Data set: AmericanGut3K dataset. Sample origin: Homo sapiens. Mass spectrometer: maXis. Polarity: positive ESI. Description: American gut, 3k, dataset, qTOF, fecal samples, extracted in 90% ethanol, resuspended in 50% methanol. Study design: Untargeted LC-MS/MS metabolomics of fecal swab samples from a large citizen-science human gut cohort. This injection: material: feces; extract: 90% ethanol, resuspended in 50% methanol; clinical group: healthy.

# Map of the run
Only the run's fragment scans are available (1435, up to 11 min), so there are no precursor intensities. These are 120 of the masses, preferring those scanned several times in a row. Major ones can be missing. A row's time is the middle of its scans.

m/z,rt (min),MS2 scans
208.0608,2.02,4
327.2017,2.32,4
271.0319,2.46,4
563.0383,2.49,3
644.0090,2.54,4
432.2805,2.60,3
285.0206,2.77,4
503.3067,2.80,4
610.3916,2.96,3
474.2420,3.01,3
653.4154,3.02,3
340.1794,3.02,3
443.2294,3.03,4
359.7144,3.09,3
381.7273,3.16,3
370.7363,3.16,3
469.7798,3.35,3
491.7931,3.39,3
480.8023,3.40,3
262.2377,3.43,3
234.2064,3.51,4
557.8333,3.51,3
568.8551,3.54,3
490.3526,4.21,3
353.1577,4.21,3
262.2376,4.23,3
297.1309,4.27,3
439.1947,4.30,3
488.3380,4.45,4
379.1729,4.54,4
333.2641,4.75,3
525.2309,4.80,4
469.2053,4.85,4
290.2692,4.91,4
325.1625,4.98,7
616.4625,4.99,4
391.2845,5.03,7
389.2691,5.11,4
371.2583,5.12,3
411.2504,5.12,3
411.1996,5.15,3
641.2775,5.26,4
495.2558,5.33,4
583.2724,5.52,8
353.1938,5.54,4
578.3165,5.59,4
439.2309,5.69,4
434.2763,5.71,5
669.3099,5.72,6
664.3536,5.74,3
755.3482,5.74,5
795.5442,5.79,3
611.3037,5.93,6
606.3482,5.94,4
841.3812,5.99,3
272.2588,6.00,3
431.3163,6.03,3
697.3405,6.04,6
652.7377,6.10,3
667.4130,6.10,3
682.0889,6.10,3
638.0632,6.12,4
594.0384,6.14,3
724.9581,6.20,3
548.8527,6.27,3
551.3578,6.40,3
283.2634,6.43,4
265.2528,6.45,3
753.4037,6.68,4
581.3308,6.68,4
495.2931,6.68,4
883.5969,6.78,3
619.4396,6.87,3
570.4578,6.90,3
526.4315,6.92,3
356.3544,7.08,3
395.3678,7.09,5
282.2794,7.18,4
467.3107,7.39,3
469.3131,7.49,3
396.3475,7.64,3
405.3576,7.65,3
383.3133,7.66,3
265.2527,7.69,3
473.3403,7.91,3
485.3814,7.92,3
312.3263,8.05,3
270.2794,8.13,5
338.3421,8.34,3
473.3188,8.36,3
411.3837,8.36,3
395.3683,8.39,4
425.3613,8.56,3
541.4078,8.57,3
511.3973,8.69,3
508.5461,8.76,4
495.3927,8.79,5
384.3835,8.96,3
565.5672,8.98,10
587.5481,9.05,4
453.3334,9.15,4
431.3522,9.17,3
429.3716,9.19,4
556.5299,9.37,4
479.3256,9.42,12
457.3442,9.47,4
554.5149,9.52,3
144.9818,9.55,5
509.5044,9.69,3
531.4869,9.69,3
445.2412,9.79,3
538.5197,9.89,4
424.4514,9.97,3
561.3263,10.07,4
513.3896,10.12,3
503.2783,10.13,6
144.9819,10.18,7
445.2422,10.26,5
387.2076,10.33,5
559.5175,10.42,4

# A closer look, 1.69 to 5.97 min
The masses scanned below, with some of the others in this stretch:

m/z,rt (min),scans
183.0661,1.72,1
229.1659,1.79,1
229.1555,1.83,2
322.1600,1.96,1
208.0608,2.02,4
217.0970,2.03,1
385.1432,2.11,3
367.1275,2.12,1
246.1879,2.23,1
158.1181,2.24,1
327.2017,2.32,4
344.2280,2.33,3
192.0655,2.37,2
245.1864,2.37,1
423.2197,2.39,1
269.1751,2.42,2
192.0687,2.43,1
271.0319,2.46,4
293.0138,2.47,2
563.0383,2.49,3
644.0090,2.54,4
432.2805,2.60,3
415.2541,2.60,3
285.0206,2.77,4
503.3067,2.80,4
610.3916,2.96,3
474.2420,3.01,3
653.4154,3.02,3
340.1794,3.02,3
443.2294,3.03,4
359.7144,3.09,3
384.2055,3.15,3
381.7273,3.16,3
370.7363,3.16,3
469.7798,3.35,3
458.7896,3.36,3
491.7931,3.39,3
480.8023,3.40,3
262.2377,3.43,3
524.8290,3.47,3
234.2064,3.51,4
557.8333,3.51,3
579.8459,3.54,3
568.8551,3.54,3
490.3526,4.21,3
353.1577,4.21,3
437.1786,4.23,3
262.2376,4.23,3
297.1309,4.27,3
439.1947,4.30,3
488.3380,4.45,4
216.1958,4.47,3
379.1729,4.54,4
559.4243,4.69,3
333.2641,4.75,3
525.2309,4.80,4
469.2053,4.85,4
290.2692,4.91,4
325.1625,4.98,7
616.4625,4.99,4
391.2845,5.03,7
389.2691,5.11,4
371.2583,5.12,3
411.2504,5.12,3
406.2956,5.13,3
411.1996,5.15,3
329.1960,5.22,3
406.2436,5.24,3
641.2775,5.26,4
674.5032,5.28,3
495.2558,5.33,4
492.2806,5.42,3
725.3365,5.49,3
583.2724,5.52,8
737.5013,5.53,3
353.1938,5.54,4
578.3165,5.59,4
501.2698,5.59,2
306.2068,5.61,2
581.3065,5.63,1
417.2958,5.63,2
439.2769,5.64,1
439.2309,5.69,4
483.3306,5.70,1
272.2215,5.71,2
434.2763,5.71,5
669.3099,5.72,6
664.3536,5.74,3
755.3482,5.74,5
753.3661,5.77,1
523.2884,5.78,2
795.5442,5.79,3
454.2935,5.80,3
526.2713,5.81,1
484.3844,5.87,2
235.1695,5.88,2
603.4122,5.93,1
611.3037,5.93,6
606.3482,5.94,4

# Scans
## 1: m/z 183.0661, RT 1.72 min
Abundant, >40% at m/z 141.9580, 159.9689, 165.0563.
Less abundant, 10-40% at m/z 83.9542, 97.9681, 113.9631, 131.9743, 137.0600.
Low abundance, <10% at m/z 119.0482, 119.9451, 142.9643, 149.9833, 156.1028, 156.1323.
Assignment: Reads as inorganic or metal-containing ion. Estimated probability 0.80.

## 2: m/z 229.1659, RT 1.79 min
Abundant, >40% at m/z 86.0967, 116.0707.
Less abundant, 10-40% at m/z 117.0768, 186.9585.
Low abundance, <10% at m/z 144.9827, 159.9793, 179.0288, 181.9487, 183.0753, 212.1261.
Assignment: Small ions: 116.0707 C5H10NO2+, 86.0967 C5H12N+. Possible markers: 86.0967 (leucine or isoleucine immonium). Tentative formulas, best first: C10H21N4O2+, score 0.20.

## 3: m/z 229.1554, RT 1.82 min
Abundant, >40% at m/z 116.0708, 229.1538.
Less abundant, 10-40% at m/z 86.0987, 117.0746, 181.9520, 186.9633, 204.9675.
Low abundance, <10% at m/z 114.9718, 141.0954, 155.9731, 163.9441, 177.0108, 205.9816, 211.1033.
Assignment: Ion formula probably C11H21N2O3+.

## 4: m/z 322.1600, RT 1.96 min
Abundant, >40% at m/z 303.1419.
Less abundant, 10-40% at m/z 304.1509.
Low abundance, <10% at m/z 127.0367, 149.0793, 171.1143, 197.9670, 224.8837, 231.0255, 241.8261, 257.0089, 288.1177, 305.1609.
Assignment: Neutral losses: H2O to 304.1509. Tentative formulas, best first: C12H24N3O7+, score 0.65. If right, neutral C12H23N3O7, [M+H]+. If C12H24N3O7+: assigned product ions: 304.1509 C12H22N3O6+, 288.1177 C11H18N3O6+.

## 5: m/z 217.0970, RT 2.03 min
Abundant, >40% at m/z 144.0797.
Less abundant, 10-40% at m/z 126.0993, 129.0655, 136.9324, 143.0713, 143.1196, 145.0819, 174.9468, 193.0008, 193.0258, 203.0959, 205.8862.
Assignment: Tentative formulas, best first: C12H13N2O2+, score 0.21.

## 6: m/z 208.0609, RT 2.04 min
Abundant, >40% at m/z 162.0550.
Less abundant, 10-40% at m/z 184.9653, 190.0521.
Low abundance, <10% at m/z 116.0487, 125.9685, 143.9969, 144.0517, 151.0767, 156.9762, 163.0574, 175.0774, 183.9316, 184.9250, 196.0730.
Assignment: Ion C10H10NO4+, likely [M+H]+ of C10H9NO4; structure open. This scan alone may not settle the call. Estimated probability 0.92.
Fragment ions: 162.0550 C9H8NO2+ (CH2O2 lost); 116.0487 C8H6N+ (C2H4O4 lost)

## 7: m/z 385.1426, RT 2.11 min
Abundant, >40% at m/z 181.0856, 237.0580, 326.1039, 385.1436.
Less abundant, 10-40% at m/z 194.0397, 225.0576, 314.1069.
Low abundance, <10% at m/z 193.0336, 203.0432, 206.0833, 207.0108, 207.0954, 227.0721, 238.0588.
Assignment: Ion formula probably C17H25N2O6S+. Estimated probability 0.72.
Fragment ions: 326.1039 C15H20NO5S+ (C2H5NO lost); 314.1069 C14H20NO5S+ (C3H5NO lost); 237.0580 C12H13O3S+ (C5H12N2O3 lost); 225.0576 C11H13O3S+ (C6H12N2O3 lost); 207.0954 C11H15N2S+ (C6H10O6 lost); 207.0108 C10H7O3S+ (C7H18N2O3 lost); 194.0397 C10H10O2S+•; 181.0856 C10H13O3+

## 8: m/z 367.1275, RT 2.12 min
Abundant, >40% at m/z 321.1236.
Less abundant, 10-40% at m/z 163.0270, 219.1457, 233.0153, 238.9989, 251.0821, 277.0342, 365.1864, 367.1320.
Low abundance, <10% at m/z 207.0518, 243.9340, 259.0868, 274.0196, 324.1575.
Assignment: Ion formula probably C20H19N2O5+. This scan alone may not settle the call. Estimated probability 0.81.
Fragment ions: 367.1320 C20H19N2O5+ precursor; 321.1236 C19H17N2O3+ (CH2O2 lost); 259.0868 C17H11N2O+ (C3H8O4 lost); 251.0821 C15H11N2O2+ (C5H8O3 lost); 163.0270 C8H5NO3+•

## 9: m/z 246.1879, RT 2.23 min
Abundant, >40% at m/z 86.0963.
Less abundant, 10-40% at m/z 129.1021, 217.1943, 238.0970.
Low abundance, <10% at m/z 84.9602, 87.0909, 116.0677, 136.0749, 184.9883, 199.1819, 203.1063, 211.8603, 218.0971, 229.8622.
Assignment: Small ions: 86.0963 C5H12N+. Possible markers: 86.0963 (leucine or isoleucine immonium).

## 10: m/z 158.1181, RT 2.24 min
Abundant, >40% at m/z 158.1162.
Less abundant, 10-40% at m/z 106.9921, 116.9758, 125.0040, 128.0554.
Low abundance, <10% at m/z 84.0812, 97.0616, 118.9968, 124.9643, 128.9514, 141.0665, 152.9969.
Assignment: Ion formula probably C8H16NO2+. This scan alone may not settle the call.

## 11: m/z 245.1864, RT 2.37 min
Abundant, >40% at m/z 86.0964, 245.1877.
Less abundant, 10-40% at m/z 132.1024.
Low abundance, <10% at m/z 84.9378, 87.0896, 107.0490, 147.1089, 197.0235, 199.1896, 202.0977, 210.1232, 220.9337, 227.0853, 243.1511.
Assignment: Ion C12H25N2O3+, likely [M+H]+ of C12H24N2O3; structure open. Estimated probability 0.84. Class: Carboxylic acids and derivatives. This scan alone may not settle the call.
Fragment ions: 245.1877 C12H25N2O3+ precursor; 132.1024 C6H14NO2+ (C6H11NO lost); 107.0490 C7H7O+; 86.0964 C5H12N+ (C7H13NO3 lost)
Candidates for C12H24N2O3 [M+H]+, with the chance of each: Leucylleucine, CC(C)CC(N)C(=O)NC(CC(C)C)C(=O)O: 0.09; H-Leu-Ile-OH, CCC(C)C(NC(=O)C(N)CC(C)C)C(=O)O: 0.08; H-Ile-Leu-OH, CCC(C)C(N)C(=O)NC(CC(C)C)C(=O)O: 0.04; other: 0.79

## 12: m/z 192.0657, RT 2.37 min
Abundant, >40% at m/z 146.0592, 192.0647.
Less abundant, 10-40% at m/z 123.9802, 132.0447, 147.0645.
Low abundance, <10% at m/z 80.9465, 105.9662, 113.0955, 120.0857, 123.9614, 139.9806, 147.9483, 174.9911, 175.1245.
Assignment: Ion C10H10NO3+, likely [M+H]+ of C10H9NO3; structure open. This scan alone may not settle the call. Estimated probability 0.93.
Fragment ions: 192.0647 C10H10NO3+ precursor; 146.0592 C9H8NO+ (CH2O2 lost); 132.0447 C8H6NO+ (C2H4O2 lost)
Candidates for C10H9NO3 [M+H]+, with the chance of each: (2-oxo-2,3-dihydro-1H-indol-3-yl)acetic acid, O=C(O)CC1C(O)=Nc2ccccc21: 0.20; 3-oxo-2,4-dihydro-1H-quinoline-2-carboxylic acid, O=C(O)C1Nc2ccccc2CC1=O: 0.06; 2-oxo-1,2,3,4-tetrahydroquinoline-4-carboxylic acid, O=C(O)C1CC(O)=Nc2ccccc21: 0.03; 5-hydroxyindole-3-acetic acid, O=C(O)Cc1c[nH]c2ccc(O)cc12: 0.03; other: 0.68

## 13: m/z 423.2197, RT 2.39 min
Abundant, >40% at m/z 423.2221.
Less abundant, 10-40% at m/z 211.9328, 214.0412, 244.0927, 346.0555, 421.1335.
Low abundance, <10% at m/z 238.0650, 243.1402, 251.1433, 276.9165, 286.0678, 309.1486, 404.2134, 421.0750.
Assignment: Ion formula probably C26H32ClN2O+. This scan alone may not settle the call.

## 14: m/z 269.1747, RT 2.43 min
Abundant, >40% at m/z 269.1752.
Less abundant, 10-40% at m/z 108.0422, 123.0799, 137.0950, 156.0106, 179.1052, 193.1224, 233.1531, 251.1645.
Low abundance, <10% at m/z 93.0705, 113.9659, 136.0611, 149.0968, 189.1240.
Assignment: Ion formula C15H25O4+; adduct and structure open.

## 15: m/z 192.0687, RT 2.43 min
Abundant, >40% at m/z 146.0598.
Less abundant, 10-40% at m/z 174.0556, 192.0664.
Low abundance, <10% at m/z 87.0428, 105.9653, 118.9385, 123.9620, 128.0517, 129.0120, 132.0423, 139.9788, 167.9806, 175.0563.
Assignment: Ion formula probably C7H14NO3S+. This scan alone may not settle the call.

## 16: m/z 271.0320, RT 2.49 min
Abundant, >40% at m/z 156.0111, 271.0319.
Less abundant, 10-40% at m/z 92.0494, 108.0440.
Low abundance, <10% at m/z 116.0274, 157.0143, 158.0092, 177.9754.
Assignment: Neutral formula C9H10N4O2S2 ([M+H]+); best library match sulfamethizole, SMILES Cc1nnc(NS(=O)(=O)c2ccc(N)cc2)s1. Compound class: Benzene and substituted derivatives.
Fragment ions: 271.0319 C9H11N4O2S2+ precursor; 158.0092 C6H8NS2+ (C3H3N3O2 lost); 156.0111 C6H6NO2S+ (C3H5N3S lost); 116.0274 C3H6N3S+ (C6H5NO2S lost); 108.0440 C6H6NO+ (C3H5N3OS2 lost); 92.0494 C6H6N+ (C3H5N3O2S2 lost)

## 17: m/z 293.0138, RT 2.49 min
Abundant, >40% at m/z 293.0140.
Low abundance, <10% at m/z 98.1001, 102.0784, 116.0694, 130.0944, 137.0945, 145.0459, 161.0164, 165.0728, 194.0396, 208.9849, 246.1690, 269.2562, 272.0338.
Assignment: Comes out with scan 16, and together they fit one molecule, C9H10N4O2S2, as [M+H]+ there and [M+Na]+ here. That would make the ion C9H10N4NaO2S2+.

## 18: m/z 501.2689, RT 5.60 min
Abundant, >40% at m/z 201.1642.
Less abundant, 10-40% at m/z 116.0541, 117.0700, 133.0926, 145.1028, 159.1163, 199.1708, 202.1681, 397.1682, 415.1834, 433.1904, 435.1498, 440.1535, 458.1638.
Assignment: Ion formula probably C25H41O10+. This scan alone may not settle the call. Some main peaks are unassigned, so the spectrum may be mixed.

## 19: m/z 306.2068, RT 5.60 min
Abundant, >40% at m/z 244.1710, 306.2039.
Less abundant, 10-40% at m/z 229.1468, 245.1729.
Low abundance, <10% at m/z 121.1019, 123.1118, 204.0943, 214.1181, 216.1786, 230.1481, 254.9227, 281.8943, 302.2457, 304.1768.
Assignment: Ion C18H28NO3+, likely [M+H]+ of C18H27NO3; structure open. Estimated probability 0.80.
Fragment ions: 306.2039 C18H28NO3+ precursor; 244.1710 C16H22NO+ (C2H6O2 lost); 229.1468 C15H19NO+•

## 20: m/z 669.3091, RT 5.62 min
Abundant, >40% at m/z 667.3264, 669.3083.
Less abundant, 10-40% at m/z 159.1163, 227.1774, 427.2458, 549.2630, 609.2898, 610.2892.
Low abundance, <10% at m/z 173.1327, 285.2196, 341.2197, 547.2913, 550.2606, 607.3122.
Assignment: Ion formula probably C31H50NaO14+. This scan alone may not settle the call.

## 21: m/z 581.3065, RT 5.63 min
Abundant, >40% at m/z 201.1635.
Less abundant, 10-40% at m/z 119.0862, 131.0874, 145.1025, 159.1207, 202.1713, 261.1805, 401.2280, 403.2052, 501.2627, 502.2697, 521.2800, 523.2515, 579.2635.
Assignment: Small ions: 119.0862 C9H11+.

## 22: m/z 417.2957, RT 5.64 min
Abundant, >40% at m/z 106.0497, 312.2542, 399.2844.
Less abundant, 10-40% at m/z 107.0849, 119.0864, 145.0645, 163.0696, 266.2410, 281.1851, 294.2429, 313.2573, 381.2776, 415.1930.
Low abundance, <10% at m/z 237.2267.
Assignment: Ion formula probably C21H41N2O6+. Estimated probability 0.83.
Fragment ions: 399.2844 C21H39N2O5+ (H2O lost); 312.2542 C18H34NO3+ (C3H7NO3 lost); 294.2429 C18H32NO2+ (C3H9NO4 lost); 145.0645 C10H9O+; 119.0864 C9H11+; 107.0849 C8H11+; 106.0497 C3H8NO3+
Candidates for C21H40N2O6 [M+H]+, with the chance of each: CCCCCCCCCCCCCC(O)CC(=O)NCC(=O)NC(CO)C(=O)O (in silico): 0.08; CCCCCCCCCCCCCCC(O)C(=O)NCC(=O)NC(CO)C(=O)O (in silico): 0.03; other: 0.89

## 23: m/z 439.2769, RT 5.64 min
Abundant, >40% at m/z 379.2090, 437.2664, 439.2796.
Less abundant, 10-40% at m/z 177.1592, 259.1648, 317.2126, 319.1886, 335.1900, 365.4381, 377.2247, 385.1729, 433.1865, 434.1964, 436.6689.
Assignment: Ion formula probably C21H40N2NaO6+. Another ion of the same compound would help confirm this. Estimated probability 0.78.
Fragment ions: 439.2796 C21H40N2NaO6+ precursor; 379.2090 C19H32NaO6+ (C2H8N2 lost); 317.2126 C20H29O3+; 259.1648 C12H23N2O4+ (C9H17NaO2 lost); 177.1592 C8H21N2O2+

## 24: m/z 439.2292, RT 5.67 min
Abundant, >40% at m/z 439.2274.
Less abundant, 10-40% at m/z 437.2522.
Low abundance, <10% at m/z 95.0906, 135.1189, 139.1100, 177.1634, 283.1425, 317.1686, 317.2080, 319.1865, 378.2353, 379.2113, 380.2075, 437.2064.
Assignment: Ion formula C21H36NaO8+; adduct and structure open. This scan alone may not settle the call.

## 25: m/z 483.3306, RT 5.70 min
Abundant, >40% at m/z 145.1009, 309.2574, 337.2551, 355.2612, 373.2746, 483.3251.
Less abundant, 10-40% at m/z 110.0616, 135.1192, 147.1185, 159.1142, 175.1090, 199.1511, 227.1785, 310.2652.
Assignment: Ion formula C27H47O7+; adduct and structure open.

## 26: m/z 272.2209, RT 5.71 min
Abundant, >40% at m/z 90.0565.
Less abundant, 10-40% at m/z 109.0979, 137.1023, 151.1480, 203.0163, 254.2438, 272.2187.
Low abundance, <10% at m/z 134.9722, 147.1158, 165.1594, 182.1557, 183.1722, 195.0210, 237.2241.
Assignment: Ion formula C15H30NO3+; adduct and structure open. This scan alone may not settle the call. Some main peaks are unassigned, so the spectrum may be mixed.

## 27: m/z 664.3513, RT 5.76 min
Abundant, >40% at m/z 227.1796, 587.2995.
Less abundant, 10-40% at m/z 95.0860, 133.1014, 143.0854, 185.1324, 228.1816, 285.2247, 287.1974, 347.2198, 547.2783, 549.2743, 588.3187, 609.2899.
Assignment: Ion formula probably C31H54NO14+. Another ion of the same compound would help confirm this.

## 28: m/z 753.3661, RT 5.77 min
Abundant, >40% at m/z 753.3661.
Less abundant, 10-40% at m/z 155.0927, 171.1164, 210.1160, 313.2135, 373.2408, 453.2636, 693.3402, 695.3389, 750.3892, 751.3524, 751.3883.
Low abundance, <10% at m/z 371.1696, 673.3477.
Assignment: Ion formula probably C36H58NaO15+. This scan alone may not settle the call.

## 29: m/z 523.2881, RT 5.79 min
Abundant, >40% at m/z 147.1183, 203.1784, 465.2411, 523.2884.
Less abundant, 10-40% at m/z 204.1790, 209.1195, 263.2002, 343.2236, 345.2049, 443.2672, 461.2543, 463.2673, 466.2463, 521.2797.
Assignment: Ion formula probably C26H44NaO9+. This scan alone may not settle the call.

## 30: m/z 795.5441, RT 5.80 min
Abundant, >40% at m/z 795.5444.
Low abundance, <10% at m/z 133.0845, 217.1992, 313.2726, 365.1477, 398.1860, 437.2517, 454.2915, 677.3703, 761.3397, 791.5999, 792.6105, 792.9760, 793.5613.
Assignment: Ion formula probably C39H80NaO14+. Another ion of the same compound would help confirm this.

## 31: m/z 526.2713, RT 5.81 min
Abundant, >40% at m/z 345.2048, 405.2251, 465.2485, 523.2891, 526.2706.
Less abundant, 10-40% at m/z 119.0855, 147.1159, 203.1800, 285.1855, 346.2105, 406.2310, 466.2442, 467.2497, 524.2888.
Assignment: Small ions: 119.0855 C9H11+.

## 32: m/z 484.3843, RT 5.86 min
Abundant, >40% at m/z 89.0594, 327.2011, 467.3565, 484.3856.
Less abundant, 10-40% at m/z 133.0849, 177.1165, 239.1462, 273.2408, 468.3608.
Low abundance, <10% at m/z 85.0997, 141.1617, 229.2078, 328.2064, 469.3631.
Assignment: Ion C24H54NO8+, likely [M+NH4]+ of C24H50O8; structure open. This scan alone may not settle the call. Estimated probability 0.70.
Fragment ions: 484.3856 C24H54NO8+ precursor; 467.3565 C24H51O8+ (NH3 lost); 327.2011 C14H31O8+ (C10H23N lost); 133.0849 C6H13O3+; 89.0594 C4H9O2+
Candidates for C24H50O8 [M+NH4]+, with the chance of each: CCCCCCCCCCOCCOCCOCCOCCOCCOCCOCCO: 0.24; CCCCCCCCCCC(O)COCCOCCOCCOCCOCCOCCO: 0.04; CCCCCC(CCCC)OCCOCCOCCOCCOCCOCCOCCO: 0.03; other: 0.69

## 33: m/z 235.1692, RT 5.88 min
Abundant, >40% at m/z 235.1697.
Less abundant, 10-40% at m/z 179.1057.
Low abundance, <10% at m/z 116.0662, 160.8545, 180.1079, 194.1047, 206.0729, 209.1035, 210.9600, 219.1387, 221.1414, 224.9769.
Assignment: [M+H]+ of C15H22O2, probably 3,5-Ditert-butyl-4-hydroxybenzaldehyde, CC(C)(C)c1cc(C=O)cc(C(C)(C)C)c1O. This scan alone may not settle the call. Estimated probability 0.74.
Fragment ions: 235.1697 C15H23O2+ precursor; 219.1387 C14H19O2+ (CH4 lost); 179.1057 C11H15O2+ (C4H8 lost)
Candidates for C15H22O2 [M+H]+, with the chance of each: 3,5-Ditert-butyl-4-hydroxybenzaldehyde, CC(C)(C)c1cc(C=O)cc(C(C)(C)C)c1O: 0.74; 3,5-Di-tert-butylsalicylaldehyde, CC(C)(C)c1cc(C=O)c(O)c(C(C)(C)C)c1: 0.11; other: 0.15

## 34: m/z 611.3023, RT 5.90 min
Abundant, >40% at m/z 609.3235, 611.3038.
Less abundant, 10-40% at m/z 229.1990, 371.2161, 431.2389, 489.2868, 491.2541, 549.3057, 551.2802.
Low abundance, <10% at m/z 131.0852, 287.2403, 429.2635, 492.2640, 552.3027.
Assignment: Ion formula probably C29H48NaO12+. This scan alone may not settle the call.

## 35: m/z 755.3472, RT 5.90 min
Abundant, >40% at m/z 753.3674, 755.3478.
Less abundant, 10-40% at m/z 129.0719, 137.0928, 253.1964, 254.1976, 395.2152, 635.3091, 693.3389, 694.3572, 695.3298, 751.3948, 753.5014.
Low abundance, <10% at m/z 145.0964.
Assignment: Ion formula probably C35H56NaO16+. Another ion of the same compound would help confirm this.

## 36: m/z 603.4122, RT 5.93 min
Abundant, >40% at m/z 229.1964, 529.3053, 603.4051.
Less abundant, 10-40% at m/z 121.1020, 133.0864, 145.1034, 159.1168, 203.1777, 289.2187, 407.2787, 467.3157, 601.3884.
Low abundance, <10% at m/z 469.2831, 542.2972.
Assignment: Small ions: 159.1168 C12H15+, 133.0864 C6H13O3+, 121.1020 C9H13+. Possible markers: 133.0864 (polyethylene glycol unit).

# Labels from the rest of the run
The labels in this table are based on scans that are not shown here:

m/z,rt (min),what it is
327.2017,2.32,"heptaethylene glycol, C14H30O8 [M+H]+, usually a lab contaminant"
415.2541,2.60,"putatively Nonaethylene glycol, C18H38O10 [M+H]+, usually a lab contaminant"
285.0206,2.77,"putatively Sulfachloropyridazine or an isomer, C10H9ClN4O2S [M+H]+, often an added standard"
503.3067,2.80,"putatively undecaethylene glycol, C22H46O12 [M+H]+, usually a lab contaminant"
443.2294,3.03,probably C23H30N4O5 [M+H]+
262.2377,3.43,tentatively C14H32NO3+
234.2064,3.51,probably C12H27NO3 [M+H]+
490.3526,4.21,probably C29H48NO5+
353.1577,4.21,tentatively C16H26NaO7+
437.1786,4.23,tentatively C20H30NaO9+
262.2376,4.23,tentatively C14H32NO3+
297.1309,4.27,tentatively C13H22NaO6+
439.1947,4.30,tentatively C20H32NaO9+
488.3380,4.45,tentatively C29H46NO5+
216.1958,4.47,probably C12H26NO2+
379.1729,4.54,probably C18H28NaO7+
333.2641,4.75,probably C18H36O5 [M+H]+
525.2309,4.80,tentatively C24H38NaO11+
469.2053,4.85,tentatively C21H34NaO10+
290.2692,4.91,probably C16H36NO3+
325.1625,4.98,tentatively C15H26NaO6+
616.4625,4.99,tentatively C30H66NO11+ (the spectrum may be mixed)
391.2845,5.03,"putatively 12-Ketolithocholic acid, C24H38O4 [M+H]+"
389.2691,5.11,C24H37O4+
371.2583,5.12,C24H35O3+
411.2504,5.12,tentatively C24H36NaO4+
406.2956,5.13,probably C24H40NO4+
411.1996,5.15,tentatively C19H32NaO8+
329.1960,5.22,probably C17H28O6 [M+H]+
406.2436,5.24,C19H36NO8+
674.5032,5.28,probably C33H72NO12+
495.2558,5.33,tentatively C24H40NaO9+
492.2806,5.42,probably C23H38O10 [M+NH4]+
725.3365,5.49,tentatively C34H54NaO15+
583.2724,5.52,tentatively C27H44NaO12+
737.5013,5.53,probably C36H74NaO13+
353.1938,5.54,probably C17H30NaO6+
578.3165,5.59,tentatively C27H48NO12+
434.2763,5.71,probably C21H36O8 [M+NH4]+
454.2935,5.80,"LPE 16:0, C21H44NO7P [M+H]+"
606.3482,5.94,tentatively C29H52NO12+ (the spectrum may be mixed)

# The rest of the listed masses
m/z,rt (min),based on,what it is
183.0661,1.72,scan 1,probably an inorganic or metal-containing ion
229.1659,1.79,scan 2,unlabelled
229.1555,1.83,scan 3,tentatively C11H21N2O3+
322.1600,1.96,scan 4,unlabelled
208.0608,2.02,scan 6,probably C10H9NO4 [M+H]+
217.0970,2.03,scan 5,unlabelled
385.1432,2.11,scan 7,tentatively C17H25N2O6S+
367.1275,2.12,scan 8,tentatively C20H19N2O5+
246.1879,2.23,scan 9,unlabelled
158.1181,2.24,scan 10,tentatively C8H16NO2+
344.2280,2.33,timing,"probably [M+NH4]+ of the molecule that gives 327.2017 (heptaethylene glycol), usually a lab contaminant"
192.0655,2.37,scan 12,probably C10H9NO3 [M+H]+
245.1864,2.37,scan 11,probably C12H24N2O3 [M+H]+
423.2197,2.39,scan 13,tentatively C26H32ClN2O+
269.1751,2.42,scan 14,probably C15H25O4+
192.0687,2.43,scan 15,tentatively C7H14NO3S+
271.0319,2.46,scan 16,"putatively sulfamethizole, C9H10N4O2S2 [M+H]+, often an added standard"
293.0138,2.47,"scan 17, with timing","probably [M+Na]+ of the molecule that gives 271.0319 (putatively sulfamethizole), often an added standard"
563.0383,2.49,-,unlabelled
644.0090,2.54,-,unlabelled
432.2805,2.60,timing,"probably [M+NH4]+ of the molecule that gives 415.2541 (putatively Nonaethylene glycol), usually a lab contaminant"
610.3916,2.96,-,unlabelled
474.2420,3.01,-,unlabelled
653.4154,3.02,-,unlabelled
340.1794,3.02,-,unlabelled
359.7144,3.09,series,"likely a PEG-type polymer or detergent, one of a series 44.026 Da apart in neutral mass"
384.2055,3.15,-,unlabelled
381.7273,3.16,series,"likely a PEG-type polymer or detergent, one of a series 44.026 Da apart in neutral mass"
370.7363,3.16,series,"likely a PEG-type polymer or detergent, one of a series 44.026 Da apart in neutral mass"
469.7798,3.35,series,"likely a PEG-type polymer or detergent, one of a series 44.026 Da apart in neutral mass"
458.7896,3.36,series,"likely a PEG-type polymer or detergent, one of a series 44.026 Da apart in neutral mass"
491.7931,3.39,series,"likely a PEG-type polymer or detergent, one of a series 44.026 Da apart in neutral mass"
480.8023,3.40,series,"likely a PEG-type polymer or detergent, one of a series 44.026 Da apart in neutral mass"
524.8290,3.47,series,"likely a PEG-type polymer or detergent, one of a series 44.026 Da apart in neutral mass"
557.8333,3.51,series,"likely a PEG-type polymer or detergent, one of a series 44.026 Da apart in neutral mass"
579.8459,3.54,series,"likely a PEG-type polymer or detergent, one of a series 44.026 Da apart in neutral mass"
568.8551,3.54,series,"likely a PEG-type polymer or detergent, one of a series 44.026 Da apart in neutral mass"
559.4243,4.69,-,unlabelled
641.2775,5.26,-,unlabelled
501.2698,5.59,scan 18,tentatively C25H41O10+ (the spectrum may be mixed)
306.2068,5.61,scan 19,probably C18H27NO3 [M+H]+
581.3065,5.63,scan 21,unlabelled
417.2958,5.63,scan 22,tentatively C21H41N2O6+
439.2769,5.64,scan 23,tentatively C21H40N2NaO6+
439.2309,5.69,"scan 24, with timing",probably [M+Na]+ of the molecule that gives 434.2763 (C21H36O8)
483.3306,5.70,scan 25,probably C27H47O7+
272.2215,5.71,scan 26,probably C15H30NO3+ (the spectrum may be mixed)
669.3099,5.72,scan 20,tentatively C31H50NaO14+
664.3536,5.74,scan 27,tentatively C31H54NO14+
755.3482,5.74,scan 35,tentatively C35H56NaO16+
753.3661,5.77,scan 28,tentatively C36H58NaO15+
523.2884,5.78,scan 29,tentatively C26H44NaO9+
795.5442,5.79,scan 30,tentatively C39H80NaO14+
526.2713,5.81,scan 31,unlabelled
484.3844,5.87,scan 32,probably C24H50O8 [M+NH4]+
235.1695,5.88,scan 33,"likely 3,5-Ditert-butyl-4-hydroxybenzaldehyde, C15H22O2 [M+H]+, usually a lab contaminant"
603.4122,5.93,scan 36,unlabelled
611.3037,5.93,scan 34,tentatively C29H48NaO12+

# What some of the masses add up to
- At 2.32 min, 2 masses probably come from one molecule, heptaethylene glycol (C14H30O8), usually a lab contaminant: 327.2017 [M+H]+ and 344.2280 [M+NH4]+.
- At 2.46 min, 2 masses probably come from one molecule, putatively sulfamethizole (C9H10N4O2S2), often an added standard: 271.0319 [M+H]+ and 293.0138 [M+Na]+.
- At 2.60 min, 2 masses probably come from one molecule, putatively Nonaethylene glycol (C18H38O10), usually a lab contaminant: 415.2541 [M+H]+ and 432.2805 [M+NH4]+.
- At 5.71 min, 2 masses probably come from one molecule, C21H36O8: 434.2763 [M+NH4]+ and 439.2309 [M+Na]+.